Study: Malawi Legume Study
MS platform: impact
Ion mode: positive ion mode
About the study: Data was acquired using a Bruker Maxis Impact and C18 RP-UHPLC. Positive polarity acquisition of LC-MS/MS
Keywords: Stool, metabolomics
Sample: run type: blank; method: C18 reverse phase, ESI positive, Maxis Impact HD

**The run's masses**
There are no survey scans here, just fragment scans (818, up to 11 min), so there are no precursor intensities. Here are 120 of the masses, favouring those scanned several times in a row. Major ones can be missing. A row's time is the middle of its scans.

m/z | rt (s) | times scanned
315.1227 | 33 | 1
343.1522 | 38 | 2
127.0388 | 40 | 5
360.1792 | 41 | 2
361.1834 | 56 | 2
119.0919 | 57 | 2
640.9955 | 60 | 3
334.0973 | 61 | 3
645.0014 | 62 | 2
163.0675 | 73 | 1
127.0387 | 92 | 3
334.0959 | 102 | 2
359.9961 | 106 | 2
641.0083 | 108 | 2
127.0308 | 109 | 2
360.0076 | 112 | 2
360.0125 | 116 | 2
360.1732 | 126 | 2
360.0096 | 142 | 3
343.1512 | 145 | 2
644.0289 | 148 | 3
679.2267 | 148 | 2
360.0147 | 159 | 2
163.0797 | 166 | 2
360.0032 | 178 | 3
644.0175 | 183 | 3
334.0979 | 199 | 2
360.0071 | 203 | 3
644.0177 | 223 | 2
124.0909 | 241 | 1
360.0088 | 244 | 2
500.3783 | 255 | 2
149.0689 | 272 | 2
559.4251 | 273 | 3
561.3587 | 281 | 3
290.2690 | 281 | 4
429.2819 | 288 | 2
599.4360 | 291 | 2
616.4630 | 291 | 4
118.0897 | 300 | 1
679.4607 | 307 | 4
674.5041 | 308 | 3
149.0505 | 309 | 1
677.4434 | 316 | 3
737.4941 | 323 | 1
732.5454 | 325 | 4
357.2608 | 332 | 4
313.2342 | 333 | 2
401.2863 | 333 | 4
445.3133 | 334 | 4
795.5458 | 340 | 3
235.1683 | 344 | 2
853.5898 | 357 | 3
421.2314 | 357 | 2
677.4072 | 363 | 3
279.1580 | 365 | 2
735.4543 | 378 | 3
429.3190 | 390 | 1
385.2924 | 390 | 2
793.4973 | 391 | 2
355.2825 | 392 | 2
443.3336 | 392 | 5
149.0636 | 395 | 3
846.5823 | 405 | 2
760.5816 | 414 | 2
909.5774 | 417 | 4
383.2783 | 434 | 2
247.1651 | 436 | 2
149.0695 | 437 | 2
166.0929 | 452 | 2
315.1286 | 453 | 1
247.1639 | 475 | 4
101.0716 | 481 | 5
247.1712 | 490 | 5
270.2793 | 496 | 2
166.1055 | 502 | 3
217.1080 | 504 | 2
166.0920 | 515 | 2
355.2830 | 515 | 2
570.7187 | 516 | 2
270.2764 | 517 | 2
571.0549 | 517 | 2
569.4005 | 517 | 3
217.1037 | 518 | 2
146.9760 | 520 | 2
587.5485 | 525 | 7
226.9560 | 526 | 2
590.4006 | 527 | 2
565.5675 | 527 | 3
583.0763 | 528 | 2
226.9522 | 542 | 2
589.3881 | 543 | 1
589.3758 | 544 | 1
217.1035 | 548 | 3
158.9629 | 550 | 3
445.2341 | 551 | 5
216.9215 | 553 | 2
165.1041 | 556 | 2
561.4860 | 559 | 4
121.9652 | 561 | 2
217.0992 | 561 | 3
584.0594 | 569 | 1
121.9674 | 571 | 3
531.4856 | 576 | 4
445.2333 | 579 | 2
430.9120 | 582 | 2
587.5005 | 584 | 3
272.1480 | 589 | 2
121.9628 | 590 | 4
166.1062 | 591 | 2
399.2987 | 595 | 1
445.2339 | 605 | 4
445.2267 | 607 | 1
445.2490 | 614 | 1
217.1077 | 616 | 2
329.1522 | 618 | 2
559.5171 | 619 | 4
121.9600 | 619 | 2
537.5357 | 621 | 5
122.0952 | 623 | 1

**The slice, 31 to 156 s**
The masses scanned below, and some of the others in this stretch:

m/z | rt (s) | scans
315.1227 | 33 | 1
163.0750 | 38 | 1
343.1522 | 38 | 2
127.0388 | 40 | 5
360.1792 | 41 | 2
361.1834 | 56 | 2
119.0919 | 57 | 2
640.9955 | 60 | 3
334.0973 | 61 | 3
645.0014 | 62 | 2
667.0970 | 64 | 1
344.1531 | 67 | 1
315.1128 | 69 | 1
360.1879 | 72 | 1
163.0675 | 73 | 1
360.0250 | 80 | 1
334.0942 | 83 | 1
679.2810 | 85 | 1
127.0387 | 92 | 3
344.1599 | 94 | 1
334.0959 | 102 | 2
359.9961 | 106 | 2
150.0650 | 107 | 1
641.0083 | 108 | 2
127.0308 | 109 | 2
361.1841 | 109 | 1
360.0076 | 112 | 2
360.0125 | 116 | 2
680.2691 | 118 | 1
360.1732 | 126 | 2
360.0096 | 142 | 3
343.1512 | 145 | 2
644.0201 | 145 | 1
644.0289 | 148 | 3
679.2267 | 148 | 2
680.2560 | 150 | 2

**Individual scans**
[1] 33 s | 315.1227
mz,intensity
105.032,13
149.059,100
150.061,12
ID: [M+H]+ of C18H18O5, probably Diethylene glycol dibenzoate, O=C(OCCOCCOC(=O)c1ccccc1)c1ccccc1. (p = 0.84).
Ranked candidates for C18H18O5 [M+H]+: Diethylene glycol dibenzoate, O=C(OCCOCCOC(=O)c1ccccc1)c1ccccc1: 0.84; something else: 0.16
Peak formulas, by exact mass: 105.032 C7H5O+ benzoyl; 149.059 C9H9O2+

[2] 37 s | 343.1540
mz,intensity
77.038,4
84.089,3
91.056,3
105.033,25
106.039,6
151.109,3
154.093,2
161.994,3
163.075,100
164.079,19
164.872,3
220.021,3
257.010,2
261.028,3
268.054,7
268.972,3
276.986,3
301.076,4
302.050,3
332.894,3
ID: Tentatively Di(propylene glycol) dibenzoate, CC(COCC(C)OC(=O)c1ccccc1)OC(=O)c1ccccc1 or a related isomer (C20H22O5, [M+H]+). A better scan would help confirm this. (p = 0.67).
Ranked candidates for C20H22O5 [M+H]+: Di(propylene glycol) dibenzoate, CC(COCC(C)OC(=O)c1ccccc1)OC(=O)c1ccccc1: 0.42; 2-(2-benzoyloxypropoxy)propyl benzoate, CC(COC(=O)c1ccccc1)OCC(C)OC(=O)c1ccccc1: 0.07; 3-(3-benzoyloxypropoxy)propyl benzoate, O=C(OCCCOCCCOC(=O)c1ccccc1)c1ccccc1: 0.05; something else: 0.46
Peak formulas, by exact mass: 105.033 C7H5O+; 163.075 C10H11O2+

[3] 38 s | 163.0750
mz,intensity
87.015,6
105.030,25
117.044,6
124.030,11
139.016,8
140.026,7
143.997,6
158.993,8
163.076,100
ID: Ion formula probably C10H11O2+. A better scan would help confirm this.

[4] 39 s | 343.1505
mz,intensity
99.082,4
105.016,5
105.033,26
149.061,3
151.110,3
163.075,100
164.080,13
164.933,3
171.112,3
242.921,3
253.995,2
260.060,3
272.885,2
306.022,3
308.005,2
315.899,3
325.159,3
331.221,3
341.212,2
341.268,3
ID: Formula candidates: C15H23N2O7+ 0.13.

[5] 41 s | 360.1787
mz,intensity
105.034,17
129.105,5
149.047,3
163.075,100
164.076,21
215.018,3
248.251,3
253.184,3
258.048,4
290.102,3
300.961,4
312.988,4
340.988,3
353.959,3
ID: Elutes with scan 2, and together they fit one molecule, C20H22O5, as [M+H]+ there and [M+NH4]+ here. That would make the ion C20H26NO5+.
Peak formulas, by exact mass: 105.034 C7H5O+; 163.075 C10H11O2+

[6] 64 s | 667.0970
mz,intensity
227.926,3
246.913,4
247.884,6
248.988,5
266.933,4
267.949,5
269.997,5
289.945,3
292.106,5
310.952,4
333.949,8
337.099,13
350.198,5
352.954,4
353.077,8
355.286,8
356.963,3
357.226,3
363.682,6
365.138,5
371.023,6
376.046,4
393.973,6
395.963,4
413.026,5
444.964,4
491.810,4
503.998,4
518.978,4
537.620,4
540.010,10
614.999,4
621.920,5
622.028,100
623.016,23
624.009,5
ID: Ion formula probably C25H20Cl2F7N8O2+. A better scan would help confirm this.

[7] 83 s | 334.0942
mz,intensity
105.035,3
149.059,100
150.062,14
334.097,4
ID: No annotation.

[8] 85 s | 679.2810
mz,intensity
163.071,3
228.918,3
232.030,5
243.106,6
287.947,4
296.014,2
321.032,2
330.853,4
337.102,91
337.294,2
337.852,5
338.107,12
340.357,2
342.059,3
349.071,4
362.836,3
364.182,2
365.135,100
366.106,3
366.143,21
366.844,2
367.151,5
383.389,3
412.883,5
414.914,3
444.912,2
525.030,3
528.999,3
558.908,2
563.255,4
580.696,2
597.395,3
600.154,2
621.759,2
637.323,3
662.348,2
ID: Formula candidates: C30H47O17+ 0.46.

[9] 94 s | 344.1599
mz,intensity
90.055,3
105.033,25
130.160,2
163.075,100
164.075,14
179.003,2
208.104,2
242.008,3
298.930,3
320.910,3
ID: Tentatively Di(propylene glycol) dibenzoate, CC(COCC(C)OC(=O)c1ccccc1)OC(=O)c1ccccc1 or a related isomer (C20H22O5, [M+H]+). The selected precursor is its M+1 isotope peak. (p = 0.52)

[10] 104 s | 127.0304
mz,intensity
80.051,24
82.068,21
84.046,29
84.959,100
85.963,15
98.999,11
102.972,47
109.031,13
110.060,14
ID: Mass differences fit C2H4 to 98.999.

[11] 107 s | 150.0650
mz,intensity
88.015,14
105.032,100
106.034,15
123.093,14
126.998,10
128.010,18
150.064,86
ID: C7H8N3O+; most likely C7H7N3O as [M+H]+. No structure assigned. A better scan would help confirm this. (p = 0.72).
Ranked candidates for C7H7N3O [M+H]+: furo[2,3-d]pyridazin-2-ylmethanamine, NCc1cc2cnncc2o1: 0.05; N-diazenylbenzamide, N=NNC(=O)c1ccccc1: 0.03; 2-cyclopenta-1,3-dien-1-ylacetyl azide, [N-]=[N+]=NC(=O)CC1=CC=CC1: 0.03; something else: 0.89

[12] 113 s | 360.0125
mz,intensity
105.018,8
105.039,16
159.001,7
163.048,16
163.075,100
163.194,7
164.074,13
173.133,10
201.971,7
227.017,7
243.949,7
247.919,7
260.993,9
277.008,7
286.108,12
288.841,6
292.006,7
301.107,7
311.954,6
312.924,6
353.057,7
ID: Low-mass fragments fit 105.018 C3H5O4+.

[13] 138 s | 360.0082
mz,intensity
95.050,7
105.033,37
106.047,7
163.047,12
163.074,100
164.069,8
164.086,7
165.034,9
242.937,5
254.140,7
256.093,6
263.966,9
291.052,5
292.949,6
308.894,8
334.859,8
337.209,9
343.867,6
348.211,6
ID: Low-mass fragments fit 95.050 C6H7O+. Formula candidates: C13H15BrNO6+ 0.12.

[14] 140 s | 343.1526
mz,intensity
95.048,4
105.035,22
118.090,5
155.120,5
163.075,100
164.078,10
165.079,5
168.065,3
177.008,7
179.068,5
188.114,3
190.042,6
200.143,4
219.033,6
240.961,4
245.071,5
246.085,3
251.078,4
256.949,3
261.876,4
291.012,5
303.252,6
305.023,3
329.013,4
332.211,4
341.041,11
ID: Ion formula probably C20H23O5+. This ion alone may not settle the call. (p = 0.50).
Peak formulas, by exact mass: 163.075 C10H11O2+

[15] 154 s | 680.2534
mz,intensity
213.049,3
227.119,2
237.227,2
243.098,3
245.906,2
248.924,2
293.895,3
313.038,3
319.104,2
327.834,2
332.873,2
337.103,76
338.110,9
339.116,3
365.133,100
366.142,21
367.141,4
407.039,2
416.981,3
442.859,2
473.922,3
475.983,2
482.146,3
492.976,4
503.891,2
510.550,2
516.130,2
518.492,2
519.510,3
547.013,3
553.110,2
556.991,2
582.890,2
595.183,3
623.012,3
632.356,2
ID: Formula candidates: C32H42NO15+ 0.15.

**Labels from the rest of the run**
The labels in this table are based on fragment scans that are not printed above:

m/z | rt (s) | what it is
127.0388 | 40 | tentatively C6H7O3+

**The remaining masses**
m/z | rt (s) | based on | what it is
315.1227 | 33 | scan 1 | likely Diethylene glycol dibenzoate, C18H18O5 [M+H]+, usually a lab contaminant
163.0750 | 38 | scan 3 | tentatively C10H11O2+
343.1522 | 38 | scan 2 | tentatively Di(propylene glycol) dibenzoate or an isomer, C20H22O5 [M+H]+, usually a lab contaminant
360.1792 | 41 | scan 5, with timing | probably [M+NH4]+ of the molecule that gives 343.1522 (tentatively Di(propylene glycol) dibenzoate or an isomer), usually a lab contaminant
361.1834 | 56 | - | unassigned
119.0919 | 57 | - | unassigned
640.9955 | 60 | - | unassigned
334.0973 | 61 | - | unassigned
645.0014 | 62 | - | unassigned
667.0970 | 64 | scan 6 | tentatively C25H20Cl2F7N8O2+
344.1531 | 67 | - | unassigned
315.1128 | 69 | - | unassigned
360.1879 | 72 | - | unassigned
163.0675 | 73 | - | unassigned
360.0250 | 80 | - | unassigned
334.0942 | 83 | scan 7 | unassigned
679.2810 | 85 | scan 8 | unassigned
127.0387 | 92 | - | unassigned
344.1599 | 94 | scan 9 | perhaps an isotope peak of C20H23O5+
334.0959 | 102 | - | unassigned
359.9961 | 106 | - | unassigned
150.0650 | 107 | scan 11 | probably C7H7N3O [M+H]+
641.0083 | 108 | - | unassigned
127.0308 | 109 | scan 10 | unassigned
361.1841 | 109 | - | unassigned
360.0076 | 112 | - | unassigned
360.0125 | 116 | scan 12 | unassigned
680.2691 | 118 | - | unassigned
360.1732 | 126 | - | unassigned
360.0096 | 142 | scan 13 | unassigned
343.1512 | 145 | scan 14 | tentatively C20H23O5+
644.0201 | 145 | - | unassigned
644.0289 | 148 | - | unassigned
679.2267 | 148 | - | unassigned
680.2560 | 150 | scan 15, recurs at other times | unassigned (perhaps background, or a peak's tail)

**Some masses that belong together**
- At 38 s, 2 masses probably come from one molecule, tentatively Di(propylene glycol) dibenzoate or an isomer (C20H22O5), usually a lab contaminant: 343.1522 [M+H]+ and 360.1792 [M+NH4]+.